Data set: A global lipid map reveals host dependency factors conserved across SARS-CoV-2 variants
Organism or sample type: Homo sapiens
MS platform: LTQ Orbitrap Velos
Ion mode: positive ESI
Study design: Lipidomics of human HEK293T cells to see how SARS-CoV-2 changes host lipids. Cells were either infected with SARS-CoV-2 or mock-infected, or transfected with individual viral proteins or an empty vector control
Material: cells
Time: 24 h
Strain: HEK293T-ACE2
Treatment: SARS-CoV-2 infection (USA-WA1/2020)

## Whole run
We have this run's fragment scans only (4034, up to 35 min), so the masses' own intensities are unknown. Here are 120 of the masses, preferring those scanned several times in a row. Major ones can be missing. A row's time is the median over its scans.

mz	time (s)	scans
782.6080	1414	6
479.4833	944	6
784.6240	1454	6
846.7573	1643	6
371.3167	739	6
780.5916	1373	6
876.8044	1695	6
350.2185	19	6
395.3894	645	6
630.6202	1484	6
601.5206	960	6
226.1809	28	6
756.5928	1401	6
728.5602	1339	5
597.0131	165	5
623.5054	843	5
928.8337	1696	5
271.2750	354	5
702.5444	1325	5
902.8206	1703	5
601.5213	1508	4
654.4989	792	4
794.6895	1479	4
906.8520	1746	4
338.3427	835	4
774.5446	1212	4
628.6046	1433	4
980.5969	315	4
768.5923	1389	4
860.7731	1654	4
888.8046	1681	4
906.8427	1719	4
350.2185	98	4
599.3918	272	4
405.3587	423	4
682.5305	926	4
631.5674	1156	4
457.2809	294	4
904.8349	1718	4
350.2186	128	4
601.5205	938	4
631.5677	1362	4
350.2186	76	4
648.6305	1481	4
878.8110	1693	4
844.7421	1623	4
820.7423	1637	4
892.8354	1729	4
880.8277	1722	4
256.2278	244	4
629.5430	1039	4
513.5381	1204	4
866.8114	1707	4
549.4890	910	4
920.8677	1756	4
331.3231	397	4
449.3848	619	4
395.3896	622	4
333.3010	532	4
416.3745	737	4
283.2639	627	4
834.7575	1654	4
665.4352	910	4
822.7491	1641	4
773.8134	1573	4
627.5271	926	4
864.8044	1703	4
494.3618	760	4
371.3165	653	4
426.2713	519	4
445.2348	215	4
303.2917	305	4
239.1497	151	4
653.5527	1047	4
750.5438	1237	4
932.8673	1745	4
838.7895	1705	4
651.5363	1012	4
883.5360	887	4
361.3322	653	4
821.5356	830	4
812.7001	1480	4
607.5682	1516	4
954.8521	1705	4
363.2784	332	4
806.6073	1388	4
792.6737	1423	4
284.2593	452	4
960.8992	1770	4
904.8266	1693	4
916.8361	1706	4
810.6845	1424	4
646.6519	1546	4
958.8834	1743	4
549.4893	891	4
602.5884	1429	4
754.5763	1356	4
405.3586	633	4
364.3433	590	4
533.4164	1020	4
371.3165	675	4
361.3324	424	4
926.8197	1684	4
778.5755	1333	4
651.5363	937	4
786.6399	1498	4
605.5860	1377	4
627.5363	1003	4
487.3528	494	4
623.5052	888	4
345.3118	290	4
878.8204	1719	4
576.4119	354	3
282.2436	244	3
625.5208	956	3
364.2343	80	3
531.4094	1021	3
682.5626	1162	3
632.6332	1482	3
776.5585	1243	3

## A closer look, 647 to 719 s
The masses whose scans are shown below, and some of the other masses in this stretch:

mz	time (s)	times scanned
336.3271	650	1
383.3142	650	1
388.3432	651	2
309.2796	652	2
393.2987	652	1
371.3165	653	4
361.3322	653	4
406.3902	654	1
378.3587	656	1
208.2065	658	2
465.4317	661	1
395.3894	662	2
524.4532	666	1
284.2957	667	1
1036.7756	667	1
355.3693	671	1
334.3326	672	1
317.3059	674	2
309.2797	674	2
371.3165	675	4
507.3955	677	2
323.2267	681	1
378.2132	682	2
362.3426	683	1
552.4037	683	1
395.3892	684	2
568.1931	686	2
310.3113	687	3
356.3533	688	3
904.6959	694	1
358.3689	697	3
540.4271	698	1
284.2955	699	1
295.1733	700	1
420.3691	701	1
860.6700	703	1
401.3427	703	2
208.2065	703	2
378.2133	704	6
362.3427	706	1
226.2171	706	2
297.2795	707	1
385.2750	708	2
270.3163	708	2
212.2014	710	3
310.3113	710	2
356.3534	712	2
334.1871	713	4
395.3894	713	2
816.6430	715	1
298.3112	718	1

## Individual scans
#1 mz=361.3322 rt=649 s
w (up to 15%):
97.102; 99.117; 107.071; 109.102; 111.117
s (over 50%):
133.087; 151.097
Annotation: Tentatively 2-[2-(2-pentadecoxyethoxy)ethoxy]ethanol, CCCCCCCCCCCCCCCOCCOCCOCCO or a related isomer (C21H44O4, [M+H]+). Likely class: Organooxygen compounds.
Ranked candidates for C21H44O4 [M+H]+:
- 2-[2-(2-pentadecoxyethoxy)ethoxy]ethanol, CCCCCCCCCCCCCCCOCCOCCOCCO 31%
- none of these 69%
Fragment ions:
- 97.102 = C7H13+
- 107.071 = C4H11O3+
- 151.097 = C6H15O4+

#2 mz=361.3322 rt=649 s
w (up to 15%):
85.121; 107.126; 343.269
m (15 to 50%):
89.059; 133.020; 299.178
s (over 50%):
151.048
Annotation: The ion is C21H45O4+. This scan alone may not settle the call. Much of the strong signal is not assigned to this ion.

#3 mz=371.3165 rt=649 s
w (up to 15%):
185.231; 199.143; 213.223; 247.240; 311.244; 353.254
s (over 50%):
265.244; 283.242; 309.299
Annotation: Best ion formula, uncertain: C22H43O4+.

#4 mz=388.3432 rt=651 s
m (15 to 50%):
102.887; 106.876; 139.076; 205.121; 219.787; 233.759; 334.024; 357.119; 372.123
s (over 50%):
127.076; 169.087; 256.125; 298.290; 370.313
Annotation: The ion is C22H46NO4+. This scan alone may not settle the call.

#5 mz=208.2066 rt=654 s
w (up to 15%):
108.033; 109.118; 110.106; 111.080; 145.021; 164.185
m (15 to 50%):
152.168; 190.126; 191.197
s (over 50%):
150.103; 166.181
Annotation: Best ion formula, uncertain: C14H26N+. Much of the strong signal is not assigned to this ion.

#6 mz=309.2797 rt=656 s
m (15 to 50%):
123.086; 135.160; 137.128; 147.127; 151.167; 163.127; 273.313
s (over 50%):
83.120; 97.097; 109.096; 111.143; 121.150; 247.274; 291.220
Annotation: Best ion formula, uncertain: C20H37O2+. Much of the strong signal is not assigned to this ion.

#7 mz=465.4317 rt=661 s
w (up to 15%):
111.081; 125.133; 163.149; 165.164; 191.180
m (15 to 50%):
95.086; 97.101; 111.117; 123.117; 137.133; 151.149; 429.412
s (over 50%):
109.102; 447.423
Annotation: The ion is C30H57O3+.
Fragment ions:
- 95.086 = C7H11+
- 97.101 = C7H13+
- 109.102 = C8H13+
- 111.081 = C7H11O+
- 111.117 = C8H15+
- 123.117 = C9H15+
- 125.133 = C9H17+
- 137.133 = C10H17+
- 151.149 = C11H19+
- 163.149 = C12H19+
- 165.164 = C12H21+
- 191.180 = C14H23+
- 429.412 = C30H53O+ loss of 2 H2O
- 447.423 = C30H55O2+ loss of H2O

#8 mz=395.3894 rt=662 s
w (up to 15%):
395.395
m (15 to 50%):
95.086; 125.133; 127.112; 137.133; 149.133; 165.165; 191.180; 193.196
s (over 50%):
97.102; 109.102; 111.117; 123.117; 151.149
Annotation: Likely formula C26H50O2 ([M+H]+, ion C26H51O2+).
Fragment ions:
- 95.086 = C7H11+
- 97.102 = C7H13+
- 109.102 = C8H13+
- 111.117 = C8H15+
- 123.117 = C9H15+
- 125.133 = C9H17+
- 127.112 = C8H15O+
- 137.133 = C10H17+
- 149.133 = C11H17+
- 151.149 = C11H19+
- 165.165 = C12H21+
- 191.180 = C14H23+
- 193.196 = C14H25+

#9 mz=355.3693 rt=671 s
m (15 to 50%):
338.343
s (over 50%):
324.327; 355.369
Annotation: Likely formula C22H46N2O ([M+H]+, ion C22H47N2O+).
Ranked candidates for C22H46N2O [M+H]+:
- N-[3-(methylamino)propyl]octadecanamide, CCCCCCCCCCCCCCCCCC(=O)NCCCNC 16%
- none of these 84%
Fragment ions:
- 324.327 = C21H42NO+ loss of CH5N
- 338.343 = C22H44NO+ loss of NH3
- 355.369 = precursor

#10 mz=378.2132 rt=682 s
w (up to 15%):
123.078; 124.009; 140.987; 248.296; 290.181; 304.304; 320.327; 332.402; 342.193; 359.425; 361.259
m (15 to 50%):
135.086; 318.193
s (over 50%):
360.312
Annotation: Losses from the precursor: 2 H2O to 342.193, C2H4O2 to 318.193.

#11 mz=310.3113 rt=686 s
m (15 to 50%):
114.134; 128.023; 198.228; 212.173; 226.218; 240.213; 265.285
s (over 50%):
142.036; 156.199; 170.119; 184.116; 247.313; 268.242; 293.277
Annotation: Best ion formula, uncertain: C20H40NO+. This scan alone may not settle the call. Much of the strong signal is not assigned to this ion.

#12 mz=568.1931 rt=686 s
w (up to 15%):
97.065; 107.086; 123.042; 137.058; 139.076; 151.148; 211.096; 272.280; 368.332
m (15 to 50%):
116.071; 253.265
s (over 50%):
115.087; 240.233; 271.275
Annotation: By mass alone: 151.148 C11H19+, 139.076 C8H11O2+, 116.071 C5H10NO2+, 115.087 C5H11N2O+, 107.086 C8H11+, 97.065 C6H9O+.

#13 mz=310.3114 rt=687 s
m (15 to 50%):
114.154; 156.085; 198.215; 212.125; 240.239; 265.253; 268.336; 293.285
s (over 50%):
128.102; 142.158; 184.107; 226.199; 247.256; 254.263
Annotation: Best ion formula, uncertain: C20H40NO+. Much of the strong signal is not assigned to this ion.

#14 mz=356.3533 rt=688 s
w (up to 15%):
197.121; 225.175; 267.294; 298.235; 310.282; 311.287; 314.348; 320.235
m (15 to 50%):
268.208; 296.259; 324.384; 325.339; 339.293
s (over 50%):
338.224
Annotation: Best ion formula, uncertain: C22H46NO2+. Much of the strong signal is not assigned to this ion.

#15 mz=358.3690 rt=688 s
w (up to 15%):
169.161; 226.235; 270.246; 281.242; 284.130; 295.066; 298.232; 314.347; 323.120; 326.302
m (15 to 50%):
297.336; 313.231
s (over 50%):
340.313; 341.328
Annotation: Best ion formula, uncertain: C22H48NO2+. Much of the strong signal is not assigned to this ion.

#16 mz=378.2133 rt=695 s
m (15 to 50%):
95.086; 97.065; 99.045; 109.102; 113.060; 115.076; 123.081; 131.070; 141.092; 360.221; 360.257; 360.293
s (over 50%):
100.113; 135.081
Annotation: By mass alone: 135.081 C9H11O+, 123.081 C8H11O+, 115.076 C6H11O2+, 113.060 C6H9O2+, 109.102 C8H13+, 100.113 C6H14N+, 99.045 C5H7O2+, 97.065 C6H9O+, 95.086 C7H11+.

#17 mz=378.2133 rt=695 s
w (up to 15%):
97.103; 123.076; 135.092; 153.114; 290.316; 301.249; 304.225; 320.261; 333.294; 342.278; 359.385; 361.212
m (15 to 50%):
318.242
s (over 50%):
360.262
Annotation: By mass alone: 153.114 C7H13N4+, 135.092 C8H11N2+.

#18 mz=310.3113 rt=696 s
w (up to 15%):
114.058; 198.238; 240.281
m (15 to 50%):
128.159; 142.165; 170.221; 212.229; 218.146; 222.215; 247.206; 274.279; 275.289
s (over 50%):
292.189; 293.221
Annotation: Best ion formula, uncertain: C20H40NO+. Much of the strong signal is not assigned to this ion.

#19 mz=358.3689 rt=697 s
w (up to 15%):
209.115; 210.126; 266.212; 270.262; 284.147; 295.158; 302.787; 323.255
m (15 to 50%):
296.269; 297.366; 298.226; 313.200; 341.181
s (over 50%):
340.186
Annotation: Best ion formula, uncertain: C22H48NO2+.

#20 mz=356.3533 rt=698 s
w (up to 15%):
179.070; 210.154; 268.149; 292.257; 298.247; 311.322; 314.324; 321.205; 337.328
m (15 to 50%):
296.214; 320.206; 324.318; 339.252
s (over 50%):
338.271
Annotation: Best ion formula, uncertain: C22H46NO2+. Much of the strong signal is not assigned to this ion.

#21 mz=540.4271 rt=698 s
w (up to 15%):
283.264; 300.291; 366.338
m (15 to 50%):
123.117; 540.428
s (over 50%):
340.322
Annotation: The ion is C31H58NO6+. Likely class: Fatty Acyls.
Fragment ions:
- 123.117 = C9H15+
- 283.264 = C18H35O2+
- 300.291 = C18H38NO2+
- 340.322 = C21H42NO2+
- 366.338 = C23H44NO2+
- 540.428 = precursor

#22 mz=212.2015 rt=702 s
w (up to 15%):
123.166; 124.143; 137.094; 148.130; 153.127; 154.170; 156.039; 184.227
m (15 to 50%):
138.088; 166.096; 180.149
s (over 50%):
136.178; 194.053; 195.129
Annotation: Best ion formula, uncertain: C13H26NO+. This scan alone may not settle the call. Much of the strong signal is not assigned to this ion.

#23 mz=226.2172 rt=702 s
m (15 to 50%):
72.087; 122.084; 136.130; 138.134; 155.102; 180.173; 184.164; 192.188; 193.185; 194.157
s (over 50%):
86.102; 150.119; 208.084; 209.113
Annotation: Best ion formula, uncertain: C14H28NO+. Another ion of the same compound would help confirm this. Much of the strong signal is not assigned to this ion.

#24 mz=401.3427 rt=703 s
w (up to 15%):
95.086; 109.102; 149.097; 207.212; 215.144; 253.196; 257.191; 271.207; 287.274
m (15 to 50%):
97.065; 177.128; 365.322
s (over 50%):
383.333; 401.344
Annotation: Formula C27H44O2, ion [M+H]+. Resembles 7-alpha-hydroxy-4-cholesten-3-one (CC(C)CCCC(C)C1CCC2C3C(O)CC4=CC(=O)CCC4(C)C3CCC12C) but not peak for peak; possibly an isomer. The isomer 7alpha-Hydroxy-4-cholesten-3-one (CC(C)CCCC(C)C1CCC2C3C(O)C=C4CC(=O)CCC4(C)C3CCC12C) fits about as well.
Fragment ions:
- 95.086 = C7H11+
- 97.065 = C6H9O+
- 109.102 = C8H13+
- 149.097 = C10H13O+
- 177.128 = C12H17O+
- 207.212 = C15H27+
- 257.191 = C18H25O+
- 271.207 = C19H27O+
- 287.274 = C21H35+
- 365.322 = C27H41+ loss of 2 H2O
- 383.333 = C27H43O+ loss of H2O
- 401.344 = precursor

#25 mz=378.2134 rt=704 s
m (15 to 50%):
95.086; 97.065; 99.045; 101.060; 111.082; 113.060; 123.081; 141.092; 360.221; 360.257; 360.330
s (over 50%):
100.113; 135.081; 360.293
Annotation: By mass alone: 141.092 C8H13O2+, 135.081 C9H11O+, 123.081 C8H11O+, 113.060 C6H9O2+, 101.060 C5H9O2+, 100.113 C6H14N+, 99.045 C5H7O2+, 97.065 C6H9O+, 95.086 C7H11+.

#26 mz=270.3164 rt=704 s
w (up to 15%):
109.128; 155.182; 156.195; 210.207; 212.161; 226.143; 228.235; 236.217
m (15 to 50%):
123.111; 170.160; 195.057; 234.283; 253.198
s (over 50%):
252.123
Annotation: Best ion formula, uncertain: C18H40N+. Much of the strong signal is not assigned to this ion.

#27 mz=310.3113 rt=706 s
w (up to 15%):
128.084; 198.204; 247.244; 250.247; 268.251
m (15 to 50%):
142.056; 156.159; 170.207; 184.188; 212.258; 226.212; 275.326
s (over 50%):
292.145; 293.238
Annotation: The ion is C20H40NO+. This scan alone may not settle the call. Much of the strong signal is not assigned to this ion.

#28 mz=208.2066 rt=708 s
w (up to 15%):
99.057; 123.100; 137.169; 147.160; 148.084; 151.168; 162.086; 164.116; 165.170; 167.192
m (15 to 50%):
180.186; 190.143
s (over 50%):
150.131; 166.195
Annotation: Best ion formula, uncertain: C14H26N+. This scan alone may not settle the call. Much of the strong signal is not assigned to this ion.

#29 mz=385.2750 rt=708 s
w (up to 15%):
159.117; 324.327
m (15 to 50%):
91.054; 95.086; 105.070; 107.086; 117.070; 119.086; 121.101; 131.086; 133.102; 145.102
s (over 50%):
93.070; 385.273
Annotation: The ion is C25H37O3+.
Fragment ions:
- 91.054 = C7H7+
- 93.070 = C7H9+
- 95.086 = C7H11+
- 105.070 = C8H9+
- 107.086 = C8H11+
- 117.070 = C9H9+
- 119.086 = C9H11+
- 121.101 = C9H13+
- 131.086 = C10H11+
- 133.102 = C10H13+
- 145.102 = C11H13+
- 159.117 = C12H15+
- 385.273 = precursor

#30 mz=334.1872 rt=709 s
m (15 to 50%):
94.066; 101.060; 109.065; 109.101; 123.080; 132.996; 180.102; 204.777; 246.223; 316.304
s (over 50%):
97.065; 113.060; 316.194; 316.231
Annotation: Best ion formula, uncertain: C15H28NO7+. This spectrum alone may not be enough to confirm it.

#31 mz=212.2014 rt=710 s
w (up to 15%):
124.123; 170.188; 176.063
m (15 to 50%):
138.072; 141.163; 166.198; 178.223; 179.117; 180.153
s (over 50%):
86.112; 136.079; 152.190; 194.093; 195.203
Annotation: Best ion formula, uncertain: C13H26NO+. Much of the strong signal is not assigned to this ion.

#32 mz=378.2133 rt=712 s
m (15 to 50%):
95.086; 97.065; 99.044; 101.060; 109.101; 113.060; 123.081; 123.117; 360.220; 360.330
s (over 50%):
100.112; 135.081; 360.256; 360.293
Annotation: By mass alone: 135.081 C9H11O+, 123.117 C9H15+, 123.081 C8H11O+, 113.060 C6H9O2+, 109.101 C8H13+, 100.112 C6H14N+, 99.044 C5H7O2+, 97.065 C6H9O+, 95.086 C7H11+.

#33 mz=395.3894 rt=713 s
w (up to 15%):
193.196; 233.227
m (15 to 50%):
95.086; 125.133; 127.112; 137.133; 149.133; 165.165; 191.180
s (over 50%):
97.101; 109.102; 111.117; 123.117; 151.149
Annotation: Likely formula C26H50O2 ([M+H]+, ion C26H51O2+).
Fragment ions:
- 95.086 = C7H11+
- 97.101 = C7H13+
- 109.102 = C8H13+
- 111.117 = C8H15+
- 123.117 = C9H15+
- 125.133 = C9H17+
- 127.112 = C8H15O+
- 137.133 = C10H17+
- 149.133 = C11H17+
- 151.149 = C11H19+
- 165.165 = C12H21+
- 191.180 = C14H23+
- 193.196 = C14H25+

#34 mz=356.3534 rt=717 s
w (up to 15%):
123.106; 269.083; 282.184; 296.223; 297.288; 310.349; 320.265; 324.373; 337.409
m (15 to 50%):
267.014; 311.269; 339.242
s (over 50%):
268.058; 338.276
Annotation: Best ion formula, uncertain: C22H46NO2+. Much of the strong signal is not assigned to this ion.

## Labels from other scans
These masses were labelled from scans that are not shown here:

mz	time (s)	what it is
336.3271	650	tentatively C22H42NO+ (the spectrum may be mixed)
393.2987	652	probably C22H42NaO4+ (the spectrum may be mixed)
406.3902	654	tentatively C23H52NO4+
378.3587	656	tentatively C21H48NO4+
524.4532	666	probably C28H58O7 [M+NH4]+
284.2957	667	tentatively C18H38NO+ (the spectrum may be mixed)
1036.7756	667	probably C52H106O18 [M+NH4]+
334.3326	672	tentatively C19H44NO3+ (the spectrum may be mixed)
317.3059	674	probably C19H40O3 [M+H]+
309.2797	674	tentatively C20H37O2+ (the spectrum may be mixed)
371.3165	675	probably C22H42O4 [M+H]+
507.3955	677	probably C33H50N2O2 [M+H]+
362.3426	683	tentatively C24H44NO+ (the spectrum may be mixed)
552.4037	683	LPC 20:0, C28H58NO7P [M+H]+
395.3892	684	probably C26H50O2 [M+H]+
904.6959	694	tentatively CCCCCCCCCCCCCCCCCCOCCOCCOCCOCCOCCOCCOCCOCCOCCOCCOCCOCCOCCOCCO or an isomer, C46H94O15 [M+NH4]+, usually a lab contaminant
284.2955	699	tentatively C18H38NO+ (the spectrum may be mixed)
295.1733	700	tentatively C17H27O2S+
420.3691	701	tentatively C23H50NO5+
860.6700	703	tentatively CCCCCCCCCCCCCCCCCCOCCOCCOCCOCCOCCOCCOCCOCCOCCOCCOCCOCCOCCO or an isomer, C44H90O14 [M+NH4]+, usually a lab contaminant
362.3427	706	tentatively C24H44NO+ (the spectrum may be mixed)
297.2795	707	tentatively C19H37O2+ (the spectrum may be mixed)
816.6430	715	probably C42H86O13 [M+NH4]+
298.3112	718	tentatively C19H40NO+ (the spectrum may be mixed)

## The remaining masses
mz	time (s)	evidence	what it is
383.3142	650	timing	probably [M+Na]+ of the molecule that gives 361.3322 (tentatively 2-[2-(2-pentadecoxyethoxy)ethoxy]ethanol or an isomer), usually a lab contaminant
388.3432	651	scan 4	probably C22H46NO4+
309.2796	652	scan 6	tentatively C20H37O2+ (the spectrum may be mixed)
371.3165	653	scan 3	tentatively C22H43O4+
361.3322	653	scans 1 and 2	tentatively 2-[2-(2-pentadecoxyethoxy)ethoxy]ethanol or an isomer, C21H44O4 [M+H]+, usually a lab contaminant
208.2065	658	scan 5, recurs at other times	tentatively C14H26N+ (the spectrum may be mixed) (perhaps background, or a peak's tail)
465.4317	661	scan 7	C30H57O3+
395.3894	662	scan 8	probably C26H50O2 [M+H]+
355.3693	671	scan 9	probably C22H46N2O [M+H]+
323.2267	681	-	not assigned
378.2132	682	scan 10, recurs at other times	not assigned (perhaps background, or a peak's tail)
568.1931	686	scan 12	not assigned
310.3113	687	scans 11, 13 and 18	tentatively C20H40NO+ (the spectrum may be mixed)
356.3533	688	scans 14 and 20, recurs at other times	tentatively C22H46NO2+ (the spectrum may be mixed) (perhaps background, or a peak's tail)
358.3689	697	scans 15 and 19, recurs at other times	tentatively C22H48NO2+ (the spectrum may be mixed) (perhaps background, or a peak's tail)
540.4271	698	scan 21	C31H58NO6+
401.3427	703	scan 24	tentatively 7-alpha-hydroxy-4-cholesten-3-one or an isomer, C27H44O2 [M+H]+
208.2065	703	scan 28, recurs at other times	tentatively C14H26N+ (the spectrum may be mixed) (perhaps background, or a peak's tail)
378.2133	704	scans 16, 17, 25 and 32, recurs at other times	not assigned (perhaps background, or a peak's tail)
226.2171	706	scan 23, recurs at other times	tentatively C14H28NO+ (the spectrum may be mixed) (perhaps background, or a peak's tail)
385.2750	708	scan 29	C25H37O3+
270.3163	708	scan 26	tentatively C18H40N+ (the spectrum may be mixed)
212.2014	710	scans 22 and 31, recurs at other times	tentatively C13H26NO+ (the spectrum may be mixed) (perhaps background, or a peak's tail)
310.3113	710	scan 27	probably C20H40NO+ (the spectrum may be mixed)
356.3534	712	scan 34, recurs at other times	tentatively C22H46NO2+ (the spectrum may be mixed) (perhaps background, or a peak's tail)
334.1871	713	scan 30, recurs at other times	tentatively C15H28NO7+ (perhaps background, or a peak's tail)
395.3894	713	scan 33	probably C26H50O2 [M+H]+

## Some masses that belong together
- At 653 s, 2 masses probably come from one molecule, tentatively 2-[2-(2-pentadecoxyethoxy)ethoxy]ethanol or an isomer (C21H44O4), usually a lab contaminant: 361.3322 [M+H]+ and 383.3142 [M+Na]+.